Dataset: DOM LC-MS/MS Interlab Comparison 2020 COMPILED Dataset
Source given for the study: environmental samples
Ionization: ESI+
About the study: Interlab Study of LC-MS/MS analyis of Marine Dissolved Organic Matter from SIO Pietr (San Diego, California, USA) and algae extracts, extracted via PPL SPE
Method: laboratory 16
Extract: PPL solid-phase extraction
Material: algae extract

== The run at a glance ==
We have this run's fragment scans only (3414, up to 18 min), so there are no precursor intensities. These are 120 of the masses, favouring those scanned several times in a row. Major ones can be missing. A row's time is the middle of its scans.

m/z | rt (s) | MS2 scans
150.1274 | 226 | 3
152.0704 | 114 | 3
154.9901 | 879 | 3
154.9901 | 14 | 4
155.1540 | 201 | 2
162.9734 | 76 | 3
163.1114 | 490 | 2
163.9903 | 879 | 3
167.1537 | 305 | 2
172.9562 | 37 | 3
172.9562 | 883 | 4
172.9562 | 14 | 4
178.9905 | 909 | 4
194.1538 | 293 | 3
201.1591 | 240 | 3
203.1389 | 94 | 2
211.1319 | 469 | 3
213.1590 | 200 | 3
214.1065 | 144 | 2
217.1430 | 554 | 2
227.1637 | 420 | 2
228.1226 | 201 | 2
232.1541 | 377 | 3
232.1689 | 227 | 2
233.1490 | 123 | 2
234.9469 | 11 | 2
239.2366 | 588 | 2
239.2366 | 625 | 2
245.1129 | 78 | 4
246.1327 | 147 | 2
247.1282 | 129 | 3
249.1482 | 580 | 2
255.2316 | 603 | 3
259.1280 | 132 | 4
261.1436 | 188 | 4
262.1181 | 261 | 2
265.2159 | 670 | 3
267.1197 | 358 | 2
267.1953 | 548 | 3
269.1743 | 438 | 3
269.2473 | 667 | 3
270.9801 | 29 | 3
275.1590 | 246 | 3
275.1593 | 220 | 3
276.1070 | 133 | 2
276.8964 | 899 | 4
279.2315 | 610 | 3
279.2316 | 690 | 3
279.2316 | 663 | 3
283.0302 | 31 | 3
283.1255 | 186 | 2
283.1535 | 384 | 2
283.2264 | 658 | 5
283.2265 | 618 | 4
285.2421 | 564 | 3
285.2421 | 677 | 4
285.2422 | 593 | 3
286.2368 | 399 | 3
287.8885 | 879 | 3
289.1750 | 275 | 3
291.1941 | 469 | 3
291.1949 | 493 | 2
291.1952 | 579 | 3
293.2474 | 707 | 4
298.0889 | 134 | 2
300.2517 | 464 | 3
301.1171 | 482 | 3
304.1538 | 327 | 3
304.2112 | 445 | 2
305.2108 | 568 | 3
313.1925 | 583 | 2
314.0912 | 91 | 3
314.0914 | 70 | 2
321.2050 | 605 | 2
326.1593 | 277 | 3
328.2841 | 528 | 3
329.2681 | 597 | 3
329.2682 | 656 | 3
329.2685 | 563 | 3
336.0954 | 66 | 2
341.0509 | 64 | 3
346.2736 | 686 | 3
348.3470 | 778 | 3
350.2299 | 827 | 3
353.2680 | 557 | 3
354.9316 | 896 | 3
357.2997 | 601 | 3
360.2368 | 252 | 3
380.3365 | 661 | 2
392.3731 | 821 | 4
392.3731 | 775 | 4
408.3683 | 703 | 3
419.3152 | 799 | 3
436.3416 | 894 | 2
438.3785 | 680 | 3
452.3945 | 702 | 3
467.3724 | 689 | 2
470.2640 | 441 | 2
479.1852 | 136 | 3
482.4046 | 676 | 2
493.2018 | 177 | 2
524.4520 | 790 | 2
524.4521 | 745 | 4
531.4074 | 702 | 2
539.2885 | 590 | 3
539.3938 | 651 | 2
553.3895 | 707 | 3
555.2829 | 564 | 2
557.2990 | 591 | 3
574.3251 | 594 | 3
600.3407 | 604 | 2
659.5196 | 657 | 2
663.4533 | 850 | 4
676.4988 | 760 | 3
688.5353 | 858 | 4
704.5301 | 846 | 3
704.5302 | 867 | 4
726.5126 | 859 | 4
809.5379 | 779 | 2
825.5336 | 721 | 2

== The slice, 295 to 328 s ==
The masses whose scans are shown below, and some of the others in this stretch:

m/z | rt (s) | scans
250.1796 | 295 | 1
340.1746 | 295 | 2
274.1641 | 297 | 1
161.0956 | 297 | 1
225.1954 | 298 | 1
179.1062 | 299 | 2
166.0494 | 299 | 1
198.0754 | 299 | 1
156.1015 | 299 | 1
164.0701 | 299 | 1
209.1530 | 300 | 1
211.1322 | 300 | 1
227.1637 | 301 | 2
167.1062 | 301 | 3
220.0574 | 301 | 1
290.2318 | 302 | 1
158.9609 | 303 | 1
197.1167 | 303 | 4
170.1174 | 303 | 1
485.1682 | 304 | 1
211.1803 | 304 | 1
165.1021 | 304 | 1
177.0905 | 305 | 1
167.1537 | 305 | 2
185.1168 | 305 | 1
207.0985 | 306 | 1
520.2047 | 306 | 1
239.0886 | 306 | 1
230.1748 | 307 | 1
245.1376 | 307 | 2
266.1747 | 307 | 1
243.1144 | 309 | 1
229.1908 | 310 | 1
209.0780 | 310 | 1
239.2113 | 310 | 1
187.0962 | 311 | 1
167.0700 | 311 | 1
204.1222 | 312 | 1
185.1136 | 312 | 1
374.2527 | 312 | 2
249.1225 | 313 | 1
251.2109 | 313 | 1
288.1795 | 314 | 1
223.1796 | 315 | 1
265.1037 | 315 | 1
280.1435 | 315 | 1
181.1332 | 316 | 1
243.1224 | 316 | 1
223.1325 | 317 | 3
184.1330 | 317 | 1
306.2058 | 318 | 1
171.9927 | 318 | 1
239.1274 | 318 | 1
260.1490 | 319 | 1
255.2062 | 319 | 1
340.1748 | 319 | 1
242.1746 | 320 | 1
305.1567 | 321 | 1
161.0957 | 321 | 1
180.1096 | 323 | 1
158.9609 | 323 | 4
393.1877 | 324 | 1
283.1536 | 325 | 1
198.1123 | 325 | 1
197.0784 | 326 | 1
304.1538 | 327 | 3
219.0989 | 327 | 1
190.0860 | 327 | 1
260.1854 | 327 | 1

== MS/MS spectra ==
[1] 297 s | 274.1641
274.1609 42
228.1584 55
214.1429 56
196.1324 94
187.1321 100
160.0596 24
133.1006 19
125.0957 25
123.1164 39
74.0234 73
Likely formula C13H23NO5 ([M+H]+, ion C13H24NO5+).
Fragment ions:
- 74.0234 C2H4NO2+
- 123.1164 C9H15+
- 125.0957 C8H13O+
- 133.1006 C10H13+
- 160.0596 C6H10NO4+
- 187.1321 C10H19O3+ loss of C3H5NO2
- 196.1324 C11H18NO2+ loss of C2H6O3
- 214.1429 C11H20NO3+ loss of C2H4O2
- 228.1584 C12H22NO3+ loss of CH2O2

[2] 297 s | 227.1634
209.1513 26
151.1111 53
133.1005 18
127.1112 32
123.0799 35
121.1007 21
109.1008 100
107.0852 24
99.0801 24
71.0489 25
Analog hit: 7-methylidene-10-oxo-4-propan-2-ylundec-5-enoic acid | C=C(C=CC(CCC(=O)O)C(C)C)CCC(C)=O | [M+H]+ | delta -26.0157 | -C2H2. That gives C13H22O3 ([M+H]+). Treat the relationship as a lead only.
Fragment ions:
- 71.0489 C4H7O+
- 107.0852 C8H11+
- 109.1008 C8H13+
- 121.1007 C9H13+
- 123.0799 C8H11O+
- 127.1112 C8H15O+
- 133.1005 C10H13+
- 151.1111 C10H15O+ loss of C3H8O2

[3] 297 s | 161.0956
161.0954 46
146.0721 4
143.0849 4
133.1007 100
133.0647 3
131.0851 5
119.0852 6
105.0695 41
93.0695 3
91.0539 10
The ion is C11H13O+. Possibly formed in the source.
Fragment ions:
- 91.0539 C7H7+ loss of C4H6O
- 105.0695 C8H9+ loss of C3H4O
- 119.0852 C9H11+ loss of C2H2O
- 131.0851 C10H11+ loss of CH2O
- 133.1007 C10H13+ loss of CO
- 143.0849 C11H11+ loss of H2O
- 161.0954 precursor

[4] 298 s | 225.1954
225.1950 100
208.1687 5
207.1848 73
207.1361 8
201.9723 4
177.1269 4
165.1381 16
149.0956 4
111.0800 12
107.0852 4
The ion is C13H25N2O+.
Fragment ions:
- 107.0852 C8H11+
- 111.0800 C7H11O+
- 165.1381 C10H17N2+ loss of C3H8O
- 207.1848 C13H23N2+ loss of H2O
- 208.1687 C13H22NO+ loss of NH3
- 225.1950 precursor

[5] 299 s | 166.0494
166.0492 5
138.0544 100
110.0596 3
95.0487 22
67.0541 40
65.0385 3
The ion is C8H8NO3+.
Fragment ions:
- 67.0541 C5H7+ loss of C3HNO3
- 95.0487 C6H7O+ loss of C2HNO2
- 138.0544 C7H8NO2+ loss of CO
- 166.0492 precursor

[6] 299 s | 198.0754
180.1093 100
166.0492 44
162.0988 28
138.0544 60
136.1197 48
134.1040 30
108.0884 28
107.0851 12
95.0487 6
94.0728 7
Likely formula C9H11NO4 ([M+H]+, ion C9H12NO4+). Some main peaks are unassigned, so the spectrum may be mixed.

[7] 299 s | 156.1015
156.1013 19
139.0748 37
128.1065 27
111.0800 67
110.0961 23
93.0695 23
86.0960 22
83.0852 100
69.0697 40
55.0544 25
The ion is C8H14NO2+.
Fragment ions:
- 55.0544 C4H7+
- 69.0697 C5H9+ loss of C3H5NO2
- 83.0852 C6H11+ loss of C2H3NO2
- 86.0960 C5H12N+ loss of C3H2O2
- 93.0695 C7H9+ loss of CH5NO2
- 110.0961 C7H12N+ loss of CH2O2
- 111.0800 C7H11O+ loss of CH3NO
- 128.1065 C7H14NO+ loss of CO
- 139.0748 C8H11O2+ loss of NH3
- 156.1013 precursor

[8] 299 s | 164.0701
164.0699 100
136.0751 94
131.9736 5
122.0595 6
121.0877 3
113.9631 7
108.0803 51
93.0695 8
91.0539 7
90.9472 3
The ion is C9H10NO2+.
Fragment ions:
- 91.0539 C7H7+ loss of C2H3NO2
- 93.0695 C7H9+ loss of C2HNO2
- 108.0803 C7H10N+ loss of C2O2
- 122.0595 C7H8NO+ loss of C2H2O
- 136.0751 C8H10NO+ loss of CO
- 164.0699 precursor

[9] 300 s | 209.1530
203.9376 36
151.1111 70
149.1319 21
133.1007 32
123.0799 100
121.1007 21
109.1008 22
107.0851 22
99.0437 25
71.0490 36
The ion is C13H21O2+.
Fragment ions:
- 71.0490 C4H7O+
- 99.0437 C5H7O2+
- 107.0851 C8H11+
- 109.1008 C8H13+
- 121.1007 C9H13+ loss of C4H8O2
- 123.0799 C8H11O+ loss of C5H10O
- 133.1007 C10H13+ loss of C3H8O2
- 149.1319 C11H17+ loss of C2H4O2
- 151.1111 C10H15O+ loss of C3H6O

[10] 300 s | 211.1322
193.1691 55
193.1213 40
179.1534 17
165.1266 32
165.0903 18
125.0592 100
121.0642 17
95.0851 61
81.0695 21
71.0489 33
The ion is C12H19O3+.
Fragment ions:
- 71.0489 C4H7O+
- 81.0695 C6H9+
- 95.0851 C7H11+
- 121.0642 C8H9O+ loss of C4H10O2
- 125.0592 C7H9O2+ loss of C5H10O
- 165.0903 C10H13O2+ loss of C2H6O
- 165.1266 C11H17O+ loss of CH2O2
- 193.1213 C12H17O2+ loss of H2O
Structure candidates for C12H18O3 [M+H]+, most likely first:
- Pestatheranone A, CCCC(=O)CCCC1=C(C)C(=O)OC1, p=15%
- none of these, p=85%

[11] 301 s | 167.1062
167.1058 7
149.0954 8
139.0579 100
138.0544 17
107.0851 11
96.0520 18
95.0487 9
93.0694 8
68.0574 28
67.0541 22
The ion is C10H15O2+. Some main peaks are unassigned, so the spectrum may be mixed.

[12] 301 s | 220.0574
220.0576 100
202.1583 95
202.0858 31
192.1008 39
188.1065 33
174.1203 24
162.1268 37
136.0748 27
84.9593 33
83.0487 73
Elutes with scan 6, and together they fit one molecule, C9H11NO4, as [M+H]+ there and [M+Na]+ here. That would make the ion C9H11NNaO4+.

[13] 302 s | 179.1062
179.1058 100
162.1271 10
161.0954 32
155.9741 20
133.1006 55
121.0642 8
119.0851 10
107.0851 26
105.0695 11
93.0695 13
The ion is C11H15O2+.
Fragment ions:
- 93.0695 C7H9+ loss of C4H6O2
- 105.0695 C8H9+ loss of C3H6O2
- 107.0851 C8H11+ loss of C3H4O2
- 119.0851 C9H11+ loss of C2H4O2
- 121.0642 C8H9O+ loss of C3H6O
- 133.1006 C10H13+ loss of CH2O2
- 161.0954 C11H13O+ loss of H2O
- 179.1058 precursor

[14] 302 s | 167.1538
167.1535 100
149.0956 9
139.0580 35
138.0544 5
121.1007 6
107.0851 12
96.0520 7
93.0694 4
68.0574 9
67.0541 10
Best ion formula, uncertain: C10H19N2+.

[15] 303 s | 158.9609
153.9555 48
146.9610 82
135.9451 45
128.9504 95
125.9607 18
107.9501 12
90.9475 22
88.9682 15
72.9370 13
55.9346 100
Likely inorganic or metal-containing ion.

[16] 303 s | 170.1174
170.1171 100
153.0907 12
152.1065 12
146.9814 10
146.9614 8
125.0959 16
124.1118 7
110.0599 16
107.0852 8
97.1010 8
The ion is C9H16NO2+.
Fragment ions:
- 97.1010 C7H13+ loss of C2H3NO2
- 107.0852 C8H11+ loss of CH5NO2
- 110.0599 C6H8NO+ loss of C3H8O
- 124.1118 C8H14N+ loss of CH2O2
- 125.0959 C8H13O+ loss of CH3NO
- 152.1065 C9H14NO+ loss of H2O
- 153.0907 C9H13O2+ loss of NH3
- 170.1171 precursor
Structure candidates for C9H15NO2 [M+H]+, most likely first:
- 5-pentanoylpyrrolidin-2-one, CCCCC(=O)C1CCC(=O)N1, p=5%
- 5-(3-methylbutanoyl)pyrrolidin-2-one, CC(C)CC(=O)C1CCC(=O)N1, p=5%
- none of these, p=90%

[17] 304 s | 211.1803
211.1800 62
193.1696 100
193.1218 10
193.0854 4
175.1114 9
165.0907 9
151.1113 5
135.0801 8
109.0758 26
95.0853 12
The ion is C12H23N2O+.
Fragment ions:
- 95.0853 C7H11+
- 109.0758 C6H9N2+
- 151.1113 C10H15O+ loss of C2H8N2
- 193.1696 C12H21N2+ loss of H2O
- 211.1800 precursor

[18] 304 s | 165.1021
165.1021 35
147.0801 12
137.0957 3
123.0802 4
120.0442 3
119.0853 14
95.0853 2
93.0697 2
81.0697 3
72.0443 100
Likely Fenuron, CN(C)C(=O)Nc1ccccc1 or a close isomer (C9H12N2O, [M+H]+). Likely class: Benzene and substituted derivatives.
Fragment ions:
- 72.0443 C3H6NO+ loss of C6H7N
- 165.1021 precursor
Structure candidates for C9H12N2O [M+H]+, most likely first:
- Fenuron, CN(C)C(=O)Nc1ccccc1, p=43%
- none of these, p=57%

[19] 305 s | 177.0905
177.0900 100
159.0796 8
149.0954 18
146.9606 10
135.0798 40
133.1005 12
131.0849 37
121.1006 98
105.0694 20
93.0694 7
The ion is C11H13O2+.
Fragment ions:
- 93.0694 C7H9+ loss of C4H4O2
- 105.0694 C8H9+ loss of C3H4O2
- 121.1006 C9H13+ loss of C2O2
- 131.0849 C10H11+ loss of CH2O2
- 133.1005 C10H13+ loss of CO2
- 135.0798 C9H11O+ loss of C2H2O
- 149.0954 C10H13O+ loss of CO
- 159.0796 C11H11O+ loss of H2O
- 177.0900 precursor

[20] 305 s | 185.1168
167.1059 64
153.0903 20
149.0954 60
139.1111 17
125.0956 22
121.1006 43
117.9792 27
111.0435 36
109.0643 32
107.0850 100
Likely formula C10H16O3 ([M+H]+, ion C10H17O3+).
Fragment ions:
- 107.0850 C8H11+ loss of C2H6O3
- 109.0643 C7H9O+ loss of C3H8O2
- 111.0435 C6H7O2+ loss of C4H10O
- 121.1006 C9H13+ loss of CH2O2 + H2O
- 125.0956 C8H13O+ loss of C2H4O2
- 139.1111 C9H15O+ loss of CH2O2
- 149.0954 C10H13O+ loss of 2 H2O
- 153.0903 C9H13O2+ loss of CH4O
- 167.1059 C10H15O2+ loss of H2O
Structure candidates for C10H16O3 [M+H]+, most likely first:
- 3-isopropenyl-6-oxoheptanoic acid, C=C(C)C(CCC(C)=O)CC(=O)O, p=16%
- CC(=O)CCCCC1CCC(=O)O1 (in silico), p=8%
- none of these, p=76%

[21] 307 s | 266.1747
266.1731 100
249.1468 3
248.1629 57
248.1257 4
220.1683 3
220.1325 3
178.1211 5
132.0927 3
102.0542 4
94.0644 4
The ion is C15H24NO3+.

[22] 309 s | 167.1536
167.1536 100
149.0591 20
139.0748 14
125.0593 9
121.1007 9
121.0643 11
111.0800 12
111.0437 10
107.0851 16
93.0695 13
Best ion formula, uncertain: C10H19N2+. This scan alone may not settle the call.

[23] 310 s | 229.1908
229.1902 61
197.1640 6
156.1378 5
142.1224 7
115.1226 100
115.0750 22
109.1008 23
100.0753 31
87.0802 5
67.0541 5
The ion is C12H25N2O2+.
Fragment ions:
- 67.0541 C5H7+
- 87.0802 C5H11O+
- 100.0753 C5H10NO+
- 109.1008 C8H13+
- 115.0750 C6H11O2+
- 115.1226 C6H15N2+
- 142.1224 C8H16NO+ loss of C4H9NO
- 156.1378 C9H18NO+ loss of C3H7NO
- 197.1640 C11H21N2O+ loss of CH4O
- 229.1902 precursor

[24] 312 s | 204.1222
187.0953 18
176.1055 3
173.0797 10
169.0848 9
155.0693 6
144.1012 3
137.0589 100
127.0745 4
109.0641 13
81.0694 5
Likely formula C9H14O4 ([M+NH4]+, ion C9H18NO4+).
Fragment ions:
- 81.0694 C6H9+
- 109.0641 C7H9O+
- 137.0589 C8H9O2+
- 155.0693 C8H11O3+
- 169.0848 C9H13O3+ loss of H2O + NH3
- 173.0797 C8H13O4+ loss of CH5N
- 187.0953 C9H15O4+ loss of NH3
Structure candidates for C9H14O4 [M+NH4]+, most likely first:
- COC(=O)C12CCC(C)(O1)C(O)C2, p=9%
- methyl 4-(5-oxooxolan-2-yl)butanoate, COC(=O)CCCC1CCC(=O)O1, p=6%
- none of these, p=85%

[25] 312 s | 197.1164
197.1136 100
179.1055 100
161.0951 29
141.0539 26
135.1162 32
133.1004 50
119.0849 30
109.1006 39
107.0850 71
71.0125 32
[M+H]+ of C11H16O3. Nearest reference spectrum Loliolide, CC1(C)CC(O)CC2(C)OC(=O)C=C12; the fit is partial, so an isomer is as likely.
Fragment ions:
- 107.0850 C8H11+ loss of C3H6O3
- 109.1006 C8H13+ loss of C3H4O3
- 119.0849 C9H11+ loss of C2H6O3
- 133.1004 C10H13+ loss of CH2O2 + H2O
- 135.1162 C10H15+ loss of CH2O3
- 161.0951 C11H13O+ loss of 2 H2O
- 179.1055 C11H15O2+ loss of H2O

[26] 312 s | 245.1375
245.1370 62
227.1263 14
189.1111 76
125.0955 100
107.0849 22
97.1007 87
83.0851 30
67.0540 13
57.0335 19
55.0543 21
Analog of Diethyl 2-methyl-3-oxosuccinate (CCOC(=O)C(=O)C(C)C(=O)OCC); mass difference +42.0470, +C3H6. Formula C12H20O5, [M+H]+. The formula is firmer than the structure.
Fragment ions:
- 55.0543 C4H7+
- 57.0335 C3H5O+
- 67.0540 C5H7+
- 83.0851 C6H11+
- 97.1007 C7H13+
- 107.0849 C8H11+
- 125.0955 C8H13O+
- 189.1111 C9H17O4+ loss of C3H4O
- 245.1370 precursor

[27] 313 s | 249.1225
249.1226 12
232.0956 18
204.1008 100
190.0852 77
Likely formula C13H16N2O3 ([M+H]+, ion C13H17N2O3+).
Fragment ions:
- 190.0852 C11H12NO2+ loss of C2H5NO
- 204.1008 C12H14NO2+ loss of CH3NO
- 232.0956 C13H14NO3+ loss of NH3
- 249.1226 precursor
Structure candidates for C13H16N2O3 [M+H]+, most likely first:
- 2-(5-methoxy-1,3-dimethyl-2-oxoindol-3-yl)acetamide, COc1ccc2c(c1)C(C)(CC(N)=O)C(=O)N2C, p=30%
- none of these, p=70%

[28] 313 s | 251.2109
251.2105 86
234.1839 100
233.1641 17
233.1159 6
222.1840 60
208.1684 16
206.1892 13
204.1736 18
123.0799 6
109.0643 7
The ion is C15H27N2O+.
Fragment ions:
- 109.0643 C7H9O+
- 123.0799 C8H11O+
- 204.1736 C14H22N+ loss of CH5NO
- 206.1892 C14H24N+ loss of CH3NO
- 208.1684 C13H22NO+ loss of C2H5N
- 222.1840 C14H24NO+ loss of CH3N
- 234.1839 C15H24NO+ loss of NH3
- 251.2105 precursor

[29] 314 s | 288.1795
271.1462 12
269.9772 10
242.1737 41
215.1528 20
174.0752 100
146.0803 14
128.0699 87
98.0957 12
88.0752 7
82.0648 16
Likely formula C14H25NO5 ([M+H]+, ion C14H26NO5+).
Fragment ions:
- 82.0648 C5H8N+
- 88.0752 C4H10NO+
- 98.0957 C6H12N+
- 128.0699 C6H10NO2+
- 146.0803 C6H12NO3+
- 174.0752 C7H12NO4+
- 242.1737 C13H24NO3+ loss of CH2O2

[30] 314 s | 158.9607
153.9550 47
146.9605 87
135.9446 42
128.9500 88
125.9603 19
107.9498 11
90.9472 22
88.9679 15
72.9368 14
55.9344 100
Likely inorganic or metal-containing ion.

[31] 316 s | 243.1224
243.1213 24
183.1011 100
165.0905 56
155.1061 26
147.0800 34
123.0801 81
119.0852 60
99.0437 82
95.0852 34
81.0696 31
Likely formula C12H18O5 ([M+H]+, ion C12H19O5+).
Fragment ions:
- 81.0696 C6H9+
- 95.0852 C7H11+
- 99.0437 C5H7O2+
- 119.0852 C9H11+
- 123.0801 C8H11O+
- 147.0800 C10H11O+
- 155.1061 C9H15O2+ loss of C3H4O3
- 165.0905 C10H13O2+ loss of C2H6O3
- 183.1011 C10H15O3+ loss of C2H4O2
- 243.1213 precursor

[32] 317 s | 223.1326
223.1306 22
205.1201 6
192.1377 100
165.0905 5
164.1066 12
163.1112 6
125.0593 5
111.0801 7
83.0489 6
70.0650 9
Likely formula C13H18O3 ([M+H]+, ion C13H19O3+). Some main peaks are unassigned, so the spectrum may be mixed.

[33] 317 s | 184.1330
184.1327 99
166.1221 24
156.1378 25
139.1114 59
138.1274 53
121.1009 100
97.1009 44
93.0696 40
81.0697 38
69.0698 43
The ion is C10H18NO2+.
Fragment ions:
- 69.0698 C5H9+
- 81.0697 C6H9+
- 93.0696 C7H9+ loss of C3H9NO2
- 97.1009 C7H13+ loss of C3H5NO2
- 121.1009 C9H13+ loss of CH5NO2
- 138.1274 C9H16N+ loss of CH2O2
- 139.1114 C9H15O+ loss of CH3NO
- 156.1378 C9H18NO+ loss of CO
- 166.1221 C10H16NO+ loss of H2O
- 184.1327 precursor

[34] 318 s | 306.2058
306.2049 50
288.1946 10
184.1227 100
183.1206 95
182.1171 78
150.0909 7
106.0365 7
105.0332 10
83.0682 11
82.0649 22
Small ions: 150.0909 C9H12NO+, 82.0649 C5H8N+. No formula scored well. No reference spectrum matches.

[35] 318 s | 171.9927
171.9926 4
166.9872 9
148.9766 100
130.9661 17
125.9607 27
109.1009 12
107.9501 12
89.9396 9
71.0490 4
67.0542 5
Likely inorganic or metal-containing ion.

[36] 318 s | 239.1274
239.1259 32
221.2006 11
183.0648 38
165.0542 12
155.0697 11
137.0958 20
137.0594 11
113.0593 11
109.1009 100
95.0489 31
The ion is C13H19O4+.
Fragment ions:
- 95.0489 C6H7O+
- 109.1009 C8H13+
- 113.0593 C6H9O2+
- 137.0594 C8H9O2+
- 137.0958 C9H13O+
- 155.0697 C8H11O3+ loss of C5H8O
- 165.0542 C9H9O3+ loss of C4H10O
- 183.0648 C9H11O4+ loss of C4H8
- 239.1259 precursor

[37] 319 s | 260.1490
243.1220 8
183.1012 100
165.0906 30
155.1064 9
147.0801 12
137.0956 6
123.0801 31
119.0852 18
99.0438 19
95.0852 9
Comes out with scan 31, and together they fit one molecule, C12H18O5, as [M+H]+ there and [M+NH4]+ here. So this ion is probably C12H22NO5+.
Fragment ions:
- 95.0852 C7H11+
- 99.0438 C5H7O2+
- 119.0852 C9H11+
- 123.0801 C8H11O+
- 137.0956 C9H13O+
- 147.0801 C10H11O+
- 155.1064 C9H15O2+
- 165.0906 C10H13O2+
- 183.1012 C10H15O3+ loss of C2H7NO2
- 243.1220 C12H19O5+ loss of NH3

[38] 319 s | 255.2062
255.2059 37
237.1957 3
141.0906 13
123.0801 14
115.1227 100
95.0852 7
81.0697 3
The ion is C14H27N2O2+.
Fragment ions:
- 95.0852 C7H11+
- 115.1227 C6H15N2+
- 123.0801 C8H11O+
- 141.0906 C8H13O2+
- 255.2059 precursor

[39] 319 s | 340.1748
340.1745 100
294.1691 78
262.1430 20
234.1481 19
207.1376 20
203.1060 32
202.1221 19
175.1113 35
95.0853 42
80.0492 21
Likely formula C17H25NO6 ([M+H]+, ion C17H26NO6+).
Fragment ions:
- 80.0492 C5H6N+
- 95.0853 C7H11+
- 175.1113 C12H15O+
- 202.1221 C13H16NO+
- 203.1060 C13H15O2+
- 207.1376 C13H19O2+
- 234.1481 C14H20NO2+
- 262.1430 C15H20NO3+ loss of C2H6O3
- 294.1691 C16H24NO4+ loss of CH2O2
- 340.1745 precursor

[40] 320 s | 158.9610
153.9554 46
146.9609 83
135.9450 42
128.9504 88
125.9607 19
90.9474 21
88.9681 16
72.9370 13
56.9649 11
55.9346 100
Likely inorganic or metal-containing ion.

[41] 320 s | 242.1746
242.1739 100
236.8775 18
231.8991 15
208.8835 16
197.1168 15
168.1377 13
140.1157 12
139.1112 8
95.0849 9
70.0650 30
Best ion formula, uncertain: C13H24NO3+. This ion alone may not settle the call.
Fragment ions:
- 95.0849 C7H11+
- 139.1112 C9H15O+
- 168.1377 C10H18NO+ loss of C3H6O2
- 197.1168 C11H17O3+ loss of C2H7N
- 242.1739 precursor

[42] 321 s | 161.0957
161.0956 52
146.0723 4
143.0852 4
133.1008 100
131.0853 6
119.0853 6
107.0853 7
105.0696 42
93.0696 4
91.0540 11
The ion is C11H13O+. Possibly formed in the source.
Fragment ions:
- 91.0540 C7H7+ loss of C4H6O
- 105.0696 C8H9+ loss of C3H4O
- 107.0853 C8H11+ loss of C3H2O
- 119.0853 C9H11+ loss of C2H2O
- 131.0853 C10H11+ loss of CH2O
- 133.1008 C10H13+ loss of CO
- 143.0852 C11H11+ loss of H2O
- 161.0956 precursor

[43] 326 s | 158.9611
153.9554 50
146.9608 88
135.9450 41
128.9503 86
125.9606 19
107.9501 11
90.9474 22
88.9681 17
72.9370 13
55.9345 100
Likely inorganic or metal-containing ion.

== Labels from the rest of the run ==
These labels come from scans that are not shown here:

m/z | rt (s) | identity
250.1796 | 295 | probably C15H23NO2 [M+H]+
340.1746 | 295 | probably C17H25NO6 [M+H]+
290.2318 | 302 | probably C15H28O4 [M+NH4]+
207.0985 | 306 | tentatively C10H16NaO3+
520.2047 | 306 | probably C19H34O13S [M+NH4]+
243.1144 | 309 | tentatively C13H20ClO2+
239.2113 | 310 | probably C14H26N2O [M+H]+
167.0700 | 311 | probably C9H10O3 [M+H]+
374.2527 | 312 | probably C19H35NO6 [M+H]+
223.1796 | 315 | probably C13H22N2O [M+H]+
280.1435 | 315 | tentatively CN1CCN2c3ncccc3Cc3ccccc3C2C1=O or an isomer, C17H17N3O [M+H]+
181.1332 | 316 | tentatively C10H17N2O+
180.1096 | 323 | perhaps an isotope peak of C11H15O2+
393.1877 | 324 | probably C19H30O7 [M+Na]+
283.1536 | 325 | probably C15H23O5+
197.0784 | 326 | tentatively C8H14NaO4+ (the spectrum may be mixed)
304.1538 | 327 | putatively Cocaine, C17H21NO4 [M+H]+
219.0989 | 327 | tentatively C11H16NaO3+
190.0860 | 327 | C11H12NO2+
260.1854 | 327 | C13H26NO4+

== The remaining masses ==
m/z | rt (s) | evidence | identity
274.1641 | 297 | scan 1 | probably C13H23NO5 [M+H]+
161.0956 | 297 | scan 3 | C11H13O+
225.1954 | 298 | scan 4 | C13H25N2O+
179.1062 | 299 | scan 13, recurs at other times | C11H15O2+ (perhaps background, or a peak's tail)
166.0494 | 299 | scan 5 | C8H8NO3+
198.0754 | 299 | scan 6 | probably C9H11NO4 [M+H]+ (the spectrum may be mixed)
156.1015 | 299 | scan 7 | C8H14NO2+
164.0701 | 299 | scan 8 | C9H10NO2+
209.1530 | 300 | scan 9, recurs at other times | C13H21O2+ (perhaps background, or a peak's tail)
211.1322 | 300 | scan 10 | C12H19O3+
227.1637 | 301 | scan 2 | probably C13H22O3 [M+H]+
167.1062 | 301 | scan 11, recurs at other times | probably C10H15O2+ (the spectrum may be mixed) (perhaps background, or a peak's tail)
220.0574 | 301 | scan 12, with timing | probably [M+Na]+ of the molecule that gives 198.0754 (C9H11NO4)
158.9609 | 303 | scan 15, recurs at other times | probably an inorganic or metal-containing ion (perhaps background, or a peak's tail)
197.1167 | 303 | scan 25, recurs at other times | tentatively Loliolide or an isomer, C11H16O3 [M+H]+ (perhaps background, or a peak's tail)
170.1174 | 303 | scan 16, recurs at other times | C9H16NO2+ (perhaps background, or a peak's tail)
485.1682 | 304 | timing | probably [M+H-H2O]+ of the molecule that gives 520.2047 (C19H34O13S)
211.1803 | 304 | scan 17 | C12H23N2O+
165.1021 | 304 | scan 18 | likely Fenuron or an isomer, C9H12N2O [M+H]+
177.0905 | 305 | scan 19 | C11H13O2+
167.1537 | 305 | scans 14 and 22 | tentatively C10H19N2+
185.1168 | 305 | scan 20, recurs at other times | probably C10H16O3 [M+H]+ (perhaps background, or a peak's tail)
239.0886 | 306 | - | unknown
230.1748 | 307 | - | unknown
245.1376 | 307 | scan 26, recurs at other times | probably C12H20O5 [M+H]+ (perhaps background, or a peak's tail)
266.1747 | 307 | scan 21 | probably C15H24NO3+
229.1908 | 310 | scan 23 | C12H25N2O2+
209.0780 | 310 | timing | probably [M+Na]+ of the molecule that gives 204.1222 (C9H14O4)
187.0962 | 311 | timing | probably [M+H]+ of the molecule that gives 204.1222 (C9H14O4)
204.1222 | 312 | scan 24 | probably C9H14O4 [M+NH4]+
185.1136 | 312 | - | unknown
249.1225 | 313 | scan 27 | probably C13H16N2O3 [M+H]+
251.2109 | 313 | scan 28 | C15H27N2O+
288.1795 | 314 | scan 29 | probably C14H25NO5 [M+H]+
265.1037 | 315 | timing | probably [M+Na]+ of the molecule that gives 243.1224 (C12H18O5)
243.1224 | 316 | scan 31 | probably C12H18O5 [M+H]+
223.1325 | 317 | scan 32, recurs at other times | probably C13H18O3 [M+H]+ (the spectrum may be mixed) (perhaps background, or a peak's tail)
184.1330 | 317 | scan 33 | C10H18NO2+
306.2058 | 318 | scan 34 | unknown
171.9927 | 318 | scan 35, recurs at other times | probably an inorganic or metal-containing ion (perhaps background, or a peak's tail)
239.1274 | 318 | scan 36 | C13H19O4+
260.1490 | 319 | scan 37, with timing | probably [M+NH4]+ of the molecule that gives 243.1224 (C12H18O5)
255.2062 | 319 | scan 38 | C14H27N2O2+
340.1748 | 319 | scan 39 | probably C17H25NO6 [M+H]+
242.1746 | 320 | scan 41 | tentatively C13H24NO3+
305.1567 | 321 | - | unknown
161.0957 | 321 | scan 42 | C11H13O+
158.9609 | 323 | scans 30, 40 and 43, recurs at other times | probably an inorganic or metal-containing ion (perhaps background, or a peak's tail)
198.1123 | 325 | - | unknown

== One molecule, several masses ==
- At 299 s, 2 masses probably come from one molecule, C9H11NO4: 198.0754 [M+H]+ and 220.0574 [M+Na]+.
- At 306 s, 2 masses probably come from one molecule, C19H34O13S: 520.2047 [M+NH4]+ and 485.1682 [M+H-H2O]+.
- At 312 s, 3 masses probably come from one molecule, C9H14O4: 204.1222 [M+NH4]+, 187.0962 [M+H]+ and 209.0780 [M+Na]+.
- At 316 s, 3 masses probably come from one molecule, C12H18O5: 243.1224 [M+H]+, 265.1037 [M+Na]+ and 260.1490 [M+NH4]+.